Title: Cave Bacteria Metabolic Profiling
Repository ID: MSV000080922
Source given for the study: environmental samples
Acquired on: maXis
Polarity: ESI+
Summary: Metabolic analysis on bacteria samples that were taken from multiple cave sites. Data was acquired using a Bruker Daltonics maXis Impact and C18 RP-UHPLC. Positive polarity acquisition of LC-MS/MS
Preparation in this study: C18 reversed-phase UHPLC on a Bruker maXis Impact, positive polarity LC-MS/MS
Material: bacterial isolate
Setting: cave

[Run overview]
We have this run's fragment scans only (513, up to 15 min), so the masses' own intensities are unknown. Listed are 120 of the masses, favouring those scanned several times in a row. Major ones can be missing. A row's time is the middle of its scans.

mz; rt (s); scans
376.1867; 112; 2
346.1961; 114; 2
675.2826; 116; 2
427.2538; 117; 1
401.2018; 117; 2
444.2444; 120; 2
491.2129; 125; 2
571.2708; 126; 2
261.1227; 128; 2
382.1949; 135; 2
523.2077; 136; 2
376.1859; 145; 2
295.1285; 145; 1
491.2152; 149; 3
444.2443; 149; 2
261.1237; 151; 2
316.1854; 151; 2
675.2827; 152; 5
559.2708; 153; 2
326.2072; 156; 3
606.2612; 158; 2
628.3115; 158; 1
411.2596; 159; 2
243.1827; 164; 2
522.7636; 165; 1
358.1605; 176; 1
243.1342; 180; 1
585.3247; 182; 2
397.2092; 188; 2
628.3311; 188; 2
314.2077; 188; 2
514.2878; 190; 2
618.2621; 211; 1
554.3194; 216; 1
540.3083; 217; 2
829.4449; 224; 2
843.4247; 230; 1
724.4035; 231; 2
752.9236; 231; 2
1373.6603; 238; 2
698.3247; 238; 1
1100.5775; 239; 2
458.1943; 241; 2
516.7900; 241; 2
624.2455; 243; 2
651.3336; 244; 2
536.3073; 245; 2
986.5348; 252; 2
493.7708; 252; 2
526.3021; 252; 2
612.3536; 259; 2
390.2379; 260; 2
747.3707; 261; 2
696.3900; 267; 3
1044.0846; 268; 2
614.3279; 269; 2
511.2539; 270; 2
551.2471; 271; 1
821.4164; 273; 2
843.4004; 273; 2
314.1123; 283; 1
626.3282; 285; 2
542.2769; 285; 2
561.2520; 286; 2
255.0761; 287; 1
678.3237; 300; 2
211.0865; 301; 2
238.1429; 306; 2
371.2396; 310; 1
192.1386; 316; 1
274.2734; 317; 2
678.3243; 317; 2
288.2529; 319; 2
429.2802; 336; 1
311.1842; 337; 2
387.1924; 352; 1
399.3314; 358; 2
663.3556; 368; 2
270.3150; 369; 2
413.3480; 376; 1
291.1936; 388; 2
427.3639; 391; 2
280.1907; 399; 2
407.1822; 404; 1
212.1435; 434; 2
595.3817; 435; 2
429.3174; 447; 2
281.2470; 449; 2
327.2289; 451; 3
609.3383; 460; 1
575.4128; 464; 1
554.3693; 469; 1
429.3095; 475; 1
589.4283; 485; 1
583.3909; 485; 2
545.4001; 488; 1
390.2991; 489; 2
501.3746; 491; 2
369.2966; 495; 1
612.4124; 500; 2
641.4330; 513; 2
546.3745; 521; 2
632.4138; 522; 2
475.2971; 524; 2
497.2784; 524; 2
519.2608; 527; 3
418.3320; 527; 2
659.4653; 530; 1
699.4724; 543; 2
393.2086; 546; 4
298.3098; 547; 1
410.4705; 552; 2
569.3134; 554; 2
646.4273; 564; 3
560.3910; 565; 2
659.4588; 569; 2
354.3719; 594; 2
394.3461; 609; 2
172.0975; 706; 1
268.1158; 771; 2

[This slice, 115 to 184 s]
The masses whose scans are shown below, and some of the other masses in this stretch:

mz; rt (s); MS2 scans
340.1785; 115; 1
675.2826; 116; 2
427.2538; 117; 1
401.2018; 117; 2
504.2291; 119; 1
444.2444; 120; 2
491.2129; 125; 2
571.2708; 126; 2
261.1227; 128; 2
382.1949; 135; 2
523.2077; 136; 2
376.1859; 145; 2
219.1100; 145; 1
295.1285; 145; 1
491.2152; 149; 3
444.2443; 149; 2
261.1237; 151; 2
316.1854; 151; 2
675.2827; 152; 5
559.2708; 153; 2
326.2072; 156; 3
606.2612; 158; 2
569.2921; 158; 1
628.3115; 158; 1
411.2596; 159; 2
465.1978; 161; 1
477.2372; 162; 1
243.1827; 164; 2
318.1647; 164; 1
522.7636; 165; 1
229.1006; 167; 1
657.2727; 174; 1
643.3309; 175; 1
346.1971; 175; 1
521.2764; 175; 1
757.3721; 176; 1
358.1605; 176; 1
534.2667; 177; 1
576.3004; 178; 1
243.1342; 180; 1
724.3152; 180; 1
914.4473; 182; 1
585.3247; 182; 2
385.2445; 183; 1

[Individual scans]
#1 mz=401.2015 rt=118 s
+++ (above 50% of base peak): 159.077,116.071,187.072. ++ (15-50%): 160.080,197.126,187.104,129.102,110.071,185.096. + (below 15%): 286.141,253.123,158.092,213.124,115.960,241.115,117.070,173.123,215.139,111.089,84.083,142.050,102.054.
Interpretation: C17H29N4O7+; most likely C17H28N4O7 as [M+H]+. No structure assigned. A better scan would help confirm this. Estimated probability 0.91.
Assigned peaks: 286.141 C12H20N3O5+; 241.115 C6H17N4O6+; 215.139 C10H19N2O3+; 213.124 C10H17N2O3+; 197.126 C5H17N4O4+; 187.072 C7H11N2O4+; 185.096 C13H13O+; 159.077 C6H11N2O3+; 158.092 C6H12N3O2+; 142.050 C6H8NO3+; 129.102 C6H13N2O+; 117.070 C9H9+; 116.071 C5H10NO2+; 110.071 C5H8N3+; 102.054 C4H8NO2+

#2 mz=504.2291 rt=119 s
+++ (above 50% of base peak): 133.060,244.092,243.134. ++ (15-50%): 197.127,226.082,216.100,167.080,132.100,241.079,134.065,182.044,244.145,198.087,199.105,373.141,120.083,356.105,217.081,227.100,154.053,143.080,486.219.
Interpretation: Best ion formula, uncertain: C20H34N5O10+. A better scan would help confirm this. Estimated probability 0.70.
Assigned peaks: 486.219 C20H32N5O9+; 373.141 C19H21N2O6+; 244.145 C14H18N3O+; 244.092 C9H14N3O5+; 243.134 C11H19N2O4+; 227.100 C5H15N4O6+; 226.082 C9H12N3O4+; 217.081 C8H13N2O5+; 199.105 C4H15N4O5+; 198.087 C8H12N3O3+; 182.044 C8H8NO4+; 167.080 C8H11N2O2+; 133.060 C4H9N2O3+

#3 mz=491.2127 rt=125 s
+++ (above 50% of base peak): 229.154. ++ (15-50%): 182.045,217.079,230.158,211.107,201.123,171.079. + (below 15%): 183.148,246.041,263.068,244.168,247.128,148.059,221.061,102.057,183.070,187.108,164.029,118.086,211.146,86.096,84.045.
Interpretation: C20H35N4O8S+; most likely C20H34N4O8S as [M+H]+. No structure assigned. A better scan would help confirm this. Estimated probability 0.75.
Assigned peaks: 229.154 C11H21N2O3+; 211.107 C10H15N2O3+; 201.123 C9H17N2O3+; 187.108 C8H15N2O3+; 183.148 C10H19N2O+; 182.045 C8H8NO4+; 171.079 C12H11O+; 118.086 C5H12NO2+; 86.096 C5H12N+; 84.045 C4H6NO+

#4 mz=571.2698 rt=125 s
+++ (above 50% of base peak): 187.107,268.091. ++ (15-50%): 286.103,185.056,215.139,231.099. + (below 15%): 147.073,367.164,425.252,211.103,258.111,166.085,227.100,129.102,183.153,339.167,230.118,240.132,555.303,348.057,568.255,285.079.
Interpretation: C24H39N6O10+; most likely C24H38N6O10 as [M+H]+. No structure assigned. A better scan would help confirm this. Estimated probability 0.70.
Assigned peaks: 230.118 C14H16NO2+; 215.139 C10H19N2O3+; 211.103 C5H15N4O5+; 129.102 C6H13N2O+

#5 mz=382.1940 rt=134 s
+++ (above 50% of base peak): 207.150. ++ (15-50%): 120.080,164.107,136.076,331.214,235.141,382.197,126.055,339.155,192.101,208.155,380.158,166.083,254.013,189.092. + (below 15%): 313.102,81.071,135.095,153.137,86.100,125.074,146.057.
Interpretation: Fragments with one fitting formula: 81.071 C6H9+.

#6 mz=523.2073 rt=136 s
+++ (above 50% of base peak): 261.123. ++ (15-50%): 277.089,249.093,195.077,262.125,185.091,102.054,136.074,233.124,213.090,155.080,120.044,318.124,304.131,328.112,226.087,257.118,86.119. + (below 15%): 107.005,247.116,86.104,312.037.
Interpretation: Candidate ion formulas, none certain: C28H31N2O8+ 0.65. Top candidate: [M+H]+ of C28H30N2O8. If C28H31N2O8+: assigned ions: 328.112 C25H14N+, 304.131 C20H18NO2+, 261.123 C14H17N2O3+, 257.118 C16H17O3+, 249.093 C17H13O2+, 247.116 C11H19O6+, 226.087 C14H12NO2+, 213.090 C14H13O2+, 195.077 C9H11N2O3+, 185.091 C8H13N2O3+, 136.074 C8H10NO+, 120.044 C7H6NO+, 102.054 C4H8NO2+.

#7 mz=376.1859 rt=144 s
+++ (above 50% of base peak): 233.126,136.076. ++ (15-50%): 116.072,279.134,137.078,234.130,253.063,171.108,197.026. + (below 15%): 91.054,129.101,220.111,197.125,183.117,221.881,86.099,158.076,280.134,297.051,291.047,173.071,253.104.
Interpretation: [M+H]+ of C19H25N3O5; a weak lead is Pro-Tyr-Pro, O=C(NC(Cc1ccc(O)cc1)C(=O)N1CCCC1C(=O)O)C1CCCN1 or something close to it. A better scan would help confirm this. Estimated probability 0.51.
Candidates for C19H25N3O5 [M+H]+, with the chance of each: Pro-Tyr-Pro, O=C(NC(Cc1ccc(O)cc1)C(=O)N1CCCC1C(=O)O)C1CCCN1 (0.23); Tyr-Pro-Pro, NC(Cc1ccc(O)cc1)C(=O)N1CCCC1C(=O)N1CCCC1C(=O)O (0.03); none of these (0.74)
Assigned peaks: 280.134 C18H18NO2+; 279.134 C14H19N2O4+; 253.104 C13H17O5+; 220.111 C16H14N+; 183.117 C14H15+; 173.071 C10H9N2O+; 136.076 C8H10NO+; 129.101 C6H13N2O+; 116.072 C5H10NO2+; 91.054 C7H7+

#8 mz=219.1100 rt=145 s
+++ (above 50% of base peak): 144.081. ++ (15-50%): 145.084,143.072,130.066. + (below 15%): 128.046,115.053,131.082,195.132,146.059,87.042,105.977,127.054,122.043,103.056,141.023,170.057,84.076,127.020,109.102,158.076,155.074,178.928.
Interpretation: Best ion formula, uncertain: C12H15N2O2+. A better scan would help confirm this. Estimated probability 0.71.
Assigned peaks: 146.059 C9H8NO+; 144.081 C10H10N+; 131.082 C5H11N2O2+; 130.066 C9H8N+; 127.054 C10H7+; 115.053 C9H7+; 109.102 C8H13+; 103.056 C8H7+

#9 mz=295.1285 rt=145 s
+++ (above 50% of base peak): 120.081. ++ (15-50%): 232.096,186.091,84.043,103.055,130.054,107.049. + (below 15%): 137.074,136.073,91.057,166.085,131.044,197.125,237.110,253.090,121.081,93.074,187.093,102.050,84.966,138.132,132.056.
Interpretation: Tentatively Glutamylphenylalanine, NC(CCC(=O)NC(Cc1ccccc1)C(=O)O)C(=O)O (C14H18N2O5, [M+H]+). Estimated probability 0.58. Likely class: Carboxylic acids and derivatives.
Candidates for C14H18N2O5 [M+H]+, with the chance of each: Glutamylphenylalanine, NC(CCC(=O)NC(Cc1ccccc1)C(=O)O)C(=O)O (0.58); none of these (0.42)
Assigned peaks: 237.110 C13H17O4+; 232.096 C13H14NO3+; 186.091 C12H12NO+; 166.085 C9H12NO2+; 131.044 C4H7N2O3+; 120.081 C8H10N+; 107.049 C7H7O+; 103.055 C8H7+

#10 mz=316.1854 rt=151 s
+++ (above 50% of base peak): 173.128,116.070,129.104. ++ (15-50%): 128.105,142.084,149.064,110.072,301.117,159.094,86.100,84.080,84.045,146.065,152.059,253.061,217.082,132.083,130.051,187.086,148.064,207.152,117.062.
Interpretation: C14H26N3O5+; most likely C14H25N3O5 as [M+H]+. No structure assigned. A better scan would help confirm this. Estimated probability 0.92.
Candidates for C14H25N3O5 [M+H]+, with the chance of each: Ser-Ile-Pro, CCC(C)C(NC(=O)C(N)CO)C(=O)N1CCCC1C(=O)O (0.09); Ser-Leu-Pro, CC(C)CC(NC(=O)C(N)CO)C(=O)N1CCCC1C(=O)O (0.03); Thr-Val-Pro, CC(C)C(NC(=O)C(N)C(C)O)C(=O)N1CCCC1C(=O)O (0.03); none of these (0.85)
Assigned peaks: 217.082 C8H13N2O5+; 207.152 C12H19N2O+; 187.086 C11H11N2O+; 173.128 C8H17N2O2+; 130.051 C5H8NO3+; 116.070 C5H10NO2+; 110.072 C5H8N3+; 84.080 C5H10N+; 84.045 C4H6NO+

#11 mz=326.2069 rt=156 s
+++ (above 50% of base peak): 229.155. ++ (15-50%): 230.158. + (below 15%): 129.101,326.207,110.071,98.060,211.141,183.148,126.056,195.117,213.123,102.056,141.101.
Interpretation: [M+H]+ of C16H27N3O4; a weak lead is Pro-Pro-Ile, CCC(C)C(NC(=O)C1CCCN1C(=O)C1CCCN1)C(=O)O or something close to it. Estimated probability 0.50. Likely class: Polypeptides.
Candidates for C16H27N3O4 [M+H]+, with the chance of each: Pro-Pro-Ile, CCC(C)C(NC(=O)C1CCCN1C(=O)C1CCCN1)C(=O)O (0.34); none of these (0.66)
Assigned peaks: 326.207 C16H28N3O4+ precursor; 229.155 C11H21N2O3+; 213.123 C10H17N2O3+; 195.117 C15H15+; 183.148 C10H19N2O+; 141.101 C7H13N2O+; 129.101 C6H13N2O+; 126.056 C6H8NO2+; 110.071 C5H8N3+; 102.056 C4H8NO2+; 98.060 C5H8NO+

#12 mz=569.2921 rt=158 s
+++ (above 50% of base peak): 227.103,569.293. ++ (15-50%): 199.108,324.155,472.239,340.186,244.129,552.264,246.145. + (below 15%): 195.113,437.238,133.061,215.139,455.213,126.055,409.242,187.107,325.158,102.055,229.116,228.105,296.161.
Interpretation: C25H41N6O9+; most likely C25H40N6O9 as [M+H]+. No structure assigned. Estimated probability 0.86. Likely class: Polypeptides.
Candidates for C25H40N6O9 [M+H]+, with the chance of each: CCC(C)C(NC(=O)C(CCC(=O)O)NC(=O)C1CCCN1C(=O)C1CCCN1)C(=O)NC(CC(N)=O)C(=O)O (0.20); CC(C)CC(NC(=O)C(CCC(=O)O)NC(=O)C1CCCN1C(=O)C1CCCN1)C(=O)NC(CC(N)=O)C(=O)O (in silico) (0.04); none of these (0.76)
Assigned peaks: 569.293 C25H41N6O9+ precursor; 552.264 C25H38N5O9+; 472.239 C20H34N5O8+; 455.213 C20H31N4O8+; 296.161 C14H22N3O4+; 246.145 C10H20N3O4+; 244.129 C10H18N3O4+; 215.139 C10H19N2O3+; 199.108 C9H15N2O3+; 195.113 C10H15N2O2+; 187.107 C8H15N2O3+; 133.061 C4H9N2O3+; 126.055 C6H8NO2+; 102.055 C4H8NO2+

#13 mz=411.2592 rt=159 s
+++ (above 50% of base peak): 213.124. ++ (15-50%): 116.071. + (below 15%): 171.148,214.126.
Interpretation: Likely CC(C)C(N)C(=O)NC(C(=O)N1CCCC1C(=O)N1CCCC1C(=O)O)C(C)C or a close isomer (C20H34N4O5, [M+H]+). Estimated probability 0.77. Likely class: Polypeptides.
Assigned peaks: 213.124 C10H17N2O3+; 171.148 C9H19N2O+; 116.071 C5H10NO2+

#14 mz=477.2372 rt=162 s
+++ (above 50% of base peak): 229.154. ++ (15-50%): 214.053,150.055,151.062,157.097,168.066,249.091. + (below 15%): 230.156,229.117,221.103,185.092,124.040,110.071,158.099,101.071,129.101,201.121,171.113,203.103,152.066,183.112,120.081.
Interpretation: C20H37N4O7S+; most likely C20H36N4O7S as [M+H]+. No structure assigned. Estimated probability 0.88. Likely class: Polypeptides.
Candidates for C20H36N4O7S [M+H]+, with the chance of each: CCC(C)C(NC(=O)C1CCCN1C(=O)C(CCS(C)=O)NC(=O)C(N)C(C)O)C(=O)O (in silico) (0.08); CC(C)CC(NC(=O)C1CCCN1C(=O)C(CCS(C)=O)NC(=O)C(N)C(C)O)C(=O)O (in silico) (0.03); none of these (0.89)
Assigned peaks: 229.154 C11H21N2O3+; 214.053 C9H12NO3S+; 203.103 C8H15N2O4+; 185.092 C8H13N2O3+; 183.112 C9H15N2O2+; 171.113 C8H15N2O2+; 168.066 C8H10NO3+; 157.097 C7H13N2O2+; 151.062 C6H7N4O+; 150.055 C8H8NO2+; 129.101 C6H13N2O+; 124.040 C6H6NO2+; 120.081 C8H10N+; 110.071 C5H8N3+; 101.071 C4H9N2O+

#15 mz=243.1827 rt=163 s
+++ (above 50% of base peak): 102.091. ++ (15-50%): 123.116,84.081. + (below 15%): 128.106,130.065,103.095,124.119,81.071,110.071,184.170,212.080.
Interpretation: Fragments with one fitting formula: 84.081 C5H10N+, 81.071 C6H9+. Commonly read as 84.081 (lysine or pipecolate immonium), though other structures fit. Candidate ion formulas, none certain: C11H23N4O2+ 0.08.

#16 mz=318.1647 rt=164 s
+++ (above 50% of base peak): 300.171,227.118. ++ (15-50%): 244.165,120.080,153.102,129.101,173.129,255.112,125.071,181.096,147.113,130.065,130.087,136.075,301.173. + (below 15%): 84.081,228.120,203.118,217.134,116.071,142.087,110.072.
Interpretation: Best ion formula, uncertain: C13H24N3O6+. A better scan would help confirm this. Estimated probability 0.61.
Assigned peaks: 244.165 C11H22N3O3+; 203.118 C12H15N2O+; 181.096 C9H13N2O2+; 173.129 C8H17N2O2+; 153.102 C8H13N2O+; 147.113 C6H15N2O2+; 142.087 C7H12NO2+; 136.075 C8H10NO+; 130.087 C6H12NO2+; 130.065 C9H8N+; 129.101 C6H13N2O+; 125.071 C6H9N2O+; 120.080 C8H10N+; 116.071 C5H10NO2+; 110.072 C5H8N3+; 84.081 C5H10N+

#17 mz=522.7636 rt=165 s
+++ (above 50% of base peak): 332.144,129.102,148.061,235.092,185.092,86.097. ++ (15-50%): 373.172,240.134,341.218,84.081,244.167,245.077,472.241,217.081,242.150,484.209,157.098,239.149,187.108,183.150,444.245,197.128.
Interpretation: Fragments with one fitting formula: 86.097 C5H12N+, 84.081 C5H10N+. Commonly read as 86.097 (leucine or isoleucine immonium), 84.081 (lysine or pipecolate immonium), though other structures fit.

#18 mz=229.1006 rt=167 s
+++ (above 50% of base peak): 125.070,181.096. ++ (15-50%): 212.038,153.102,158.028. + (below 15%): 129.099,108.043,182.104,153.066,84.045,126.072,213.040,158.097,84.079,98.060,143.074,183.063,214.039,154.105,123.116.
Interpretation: C10H17N2O2S+; most likely C10H16N2O2S as [M+H]+. No structure assigned. A better scan would help confirm this. Estimated probability 0.90.
Candidates for C10H16N2O2S [M+H]+, with the chance of each: cyclo(methionylpropyl), CSCCC1NC(=O)C2CCCN2C1=O (0.47); none of these (0.53)
Assigned peaks: 181.096 C9H13N2O2+; 158.028 C6H8NO2S+; 153.102 C8H13N2O+; 153.066 C7H9N2O2+; 125.070 C6H9N2O+; 123.116 C9H15+; 108.043 C6H6NO+; 98.060 C5H8NO+; 84.045 C4H6NO+

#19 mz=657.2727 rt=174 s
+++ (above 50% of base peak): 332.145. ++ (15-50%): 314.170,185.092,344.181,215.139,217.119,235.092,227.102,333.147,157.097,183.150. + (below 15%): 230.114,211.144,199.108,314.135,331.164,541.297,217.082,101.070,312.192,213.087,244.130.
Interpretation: C27H41N6O13+; most likely C27H40N6O13 as [M+H]+. No structure assigned. Estimated probability 0.87.
Candidates for C27H40N6O13 [M+H]+, with the chance of each: CC(C)C(NC(=O)C(CC(=O)O)NC(=O)C1CCC(=O)N1)C(=O)N1CCCC1C(=O)NC(CO)C(=O)NC(CCC(=O)O)C(=O)O (in silico) (0.14); none of these (0.86)
Assigned peaks: 541.297 C24H41N6O8+; 314.135 C13H20N3O6+; 244.130 C10H18N3O4+; 230.114 C9H16N3O4+; 215.139 C10H19N2O3+; 211.144 C11H19N2O2+; 199.108 C9H15N2O3+; 185.092 C8H13N2O3+; 183.150 C10H19N2O+; 157.097 C7H13N2O2+; 101.070 C4H9N2O+

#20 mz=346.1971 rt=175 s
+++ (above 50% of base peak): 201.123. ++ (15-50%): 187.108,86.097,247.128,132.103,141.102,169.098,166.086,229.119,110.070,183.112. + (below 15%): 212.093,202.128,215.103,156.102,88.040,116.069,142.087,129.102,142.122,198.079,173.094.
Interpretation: C15H28N3O6+; most likely C15H27N3O6 as [M+H]+. No structure assigned. Estimated probability 0.97.
Candidates for C15H27N3O6 [M+H]+, with the chance of each: Val-Asp-Leu, CC(C)CC(NC(=O)C(CC(=O)O)NC(=O)C(N)C(C)C)C(=O)O (0.11); none of these (0.89)
Assigned peaks: 247.128 C10H19N2O5+; 229.119 C10H17N2O4+; 215.103 C9H15N2O4+; 212.093 C10H14NO4+; 201.123 C9H17N2O3+; 187.108 C8H15N2O3+; 183.112 C9H15N2O2+; 173.094 C7H13N2O3+; 169.098 C8H13N2O2+; 166.086 C9H12NO2+; 156.102 C8H14NO2+; 142.122 C8H16NO+; 142.087 C7H12NO2+; 141.102 C7H13N2O+; 132.103 C6H14NO2+; 129.102 C6H13N2O+; 110.070 C5H8N3+; 88.040 C3H6NO2+; 86.097 C5H12N+

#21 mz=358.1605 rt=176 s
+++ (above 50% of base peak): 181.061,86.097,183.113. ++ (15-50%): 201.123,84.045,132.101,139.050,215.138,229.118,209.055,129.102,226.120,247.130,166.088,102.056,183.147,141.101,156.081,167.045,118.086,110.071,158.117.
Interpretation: Best ion formula, uncertain: C15H24N3O7+. Estimated probability 0.76.
Assigned peaks: 247.130 C10H19N2O5+; 229.118 C10H17N2O4+; 226.120 C10H16N3O3+; 215.138 C10H19N2O3+; 209.055 C9H9N2O4+; 201.123 C9H17N2O3+; 183.113 C9H15N2O2+; 181.061 C8H9N2O3+; 167.045 C7H7N2O3+; 166.088 C9H12NO2+; 158.117 C8H16NO2+; 156.081 C11H10N+; 141.101 C7H13N2O+; 139.050 C6H7N2O2+; 132.101 C6H14NO2+; 129.102 C6H13N2O+; 118.086 C5H12NO2+; 110.071 C5H8N3+; 102.056 C4H8NO2+; 86.097 C5H12N+; 84.045 C4H6NO+

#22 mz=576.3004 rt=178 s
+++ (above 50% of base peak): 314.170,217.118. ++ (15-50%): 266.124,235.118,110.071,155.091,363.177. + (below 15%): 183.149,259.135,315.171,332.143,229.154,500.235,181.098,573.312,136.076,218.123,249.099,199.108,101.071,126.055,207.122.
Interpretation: C26H43N5NaO8+; most likely C26H43N5O8 as [M+Na]+. No structure assigned. Another ion of the same compound would help confirm this. Estimated probability 0.74.
Assigned peaks: 500.235 C24H35N3NaO7+; 259.135 C16H19O3+; 183.149 C10H19N2O+; 136.076 C8H10NO+; 126.055 C6H8NO2+; 110.071 C5H8N3+; 101.071 C4H9N2O+

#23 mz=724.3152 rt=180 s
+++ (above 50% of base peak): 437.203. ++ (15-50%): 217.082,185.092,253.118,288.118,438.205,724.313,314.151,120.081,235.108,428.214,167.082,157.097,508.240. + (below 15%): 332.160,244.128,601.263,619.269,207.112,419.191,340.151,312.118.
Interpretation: C31H46N7O13+; most likely C31H45N7O13 as [M+H]+. No structure assigned. Estimated probability 0.89.
Assigned peaks: 724.313 C31H46N7O13+ precursor; 619.269 C28H39N6O10+; 235.108 C12H15N2O3+; 207.112 C11H15N2O2+; 185.092 C8H13N2O3+; 167.082 C8H11N2O2+; 157.097 C7H13N2O2+; 120.081 C8H10N+

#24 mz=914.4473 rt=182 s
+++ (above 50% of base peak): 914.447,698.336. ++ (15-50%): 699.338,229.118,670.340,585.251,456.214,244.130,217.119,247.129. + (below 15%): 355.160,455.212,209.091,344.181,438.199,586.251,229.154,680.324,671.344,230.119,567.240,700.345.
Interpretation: No confident match or formula.

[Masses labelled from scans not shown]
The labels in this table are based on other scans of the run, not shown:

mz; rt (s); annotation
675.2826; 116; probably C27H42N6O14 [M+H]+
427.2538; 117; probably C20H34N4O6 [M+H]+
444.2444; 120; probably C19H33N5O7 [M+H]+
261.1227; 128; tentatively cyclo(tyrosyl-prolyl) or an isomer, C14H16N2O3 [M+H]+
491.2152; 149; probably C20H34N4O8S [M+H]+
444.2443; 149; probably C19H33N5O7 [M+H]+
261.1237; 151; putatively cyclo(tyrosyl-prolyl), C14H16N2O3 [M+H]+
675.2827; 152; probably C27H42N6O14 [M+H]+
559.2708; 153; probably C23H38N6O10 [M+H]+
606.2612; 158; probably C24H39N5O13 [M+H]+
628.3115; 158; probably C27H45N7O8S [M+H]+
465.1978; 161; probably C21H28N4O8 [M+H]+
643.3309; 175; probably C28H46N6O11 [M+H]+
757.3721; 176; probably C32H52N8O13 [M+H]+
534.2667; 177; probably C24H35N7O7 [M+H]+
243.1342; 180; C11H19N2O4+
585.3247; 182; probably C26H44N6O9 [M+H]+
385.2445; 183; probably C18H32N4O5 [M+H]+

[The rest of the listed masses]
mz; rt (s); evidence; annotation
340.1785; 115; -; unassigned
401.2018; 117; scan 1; probably C17H28N4O7 [M+H]+
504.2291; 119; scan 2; tentatively C20H34N5O10+
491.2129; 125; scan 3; probably C20H34N4O8S [M+H]+
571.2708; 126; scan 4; probably C24H38N6O10 [M+H]+
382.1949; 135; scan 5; unassigned
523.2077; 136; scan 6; unassigned
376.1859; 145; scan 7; tentatively Pro-Tyr-Pro or an isomer, C19H25N3O5 [M+H]+
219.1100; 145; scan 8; tentatively C12H15N2O2+
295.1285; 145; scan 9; tentatively Glutamylphenylalanine, C14H18N2O5 [M+H]+
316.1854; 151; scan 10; probably C14H25N3O5 [M+H]+
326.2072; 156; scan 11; tentatively Pro-Pro-Ile or an isomer, C16H27N3O4 [M+H]+
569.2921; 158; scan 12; probably C25H40N6O9 [M+H]+
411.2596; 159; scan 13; likely CC(C)C(N)C(=O)NC(C(=O)N1CCCC1C(=O)N1CCCC1C(=O)O)C(C)C or an isomer, C20H34N4O5 [M+H]+
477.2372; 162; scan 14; probably C20H36N4O7S [M+H]+
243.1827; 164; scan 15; unassigned
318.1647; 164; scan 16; tentatively C13H24N3O6+
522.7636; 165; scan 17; unassigned
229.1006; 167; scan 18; probably C10H16N2O2S [M+H]+
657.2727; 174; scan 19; probably C27H40N6O13 [M+H]+
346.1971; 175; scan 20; probably C15H27N3O6 [M+H]+
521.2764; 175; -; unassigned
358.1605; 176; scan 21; tentatively C15H24N3O7+
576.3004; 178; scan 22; probably C26H43N5O8 [M+Na]+
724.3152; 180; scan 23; probably C31H45N7O13 [M+H]+
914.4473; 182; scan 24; unassigned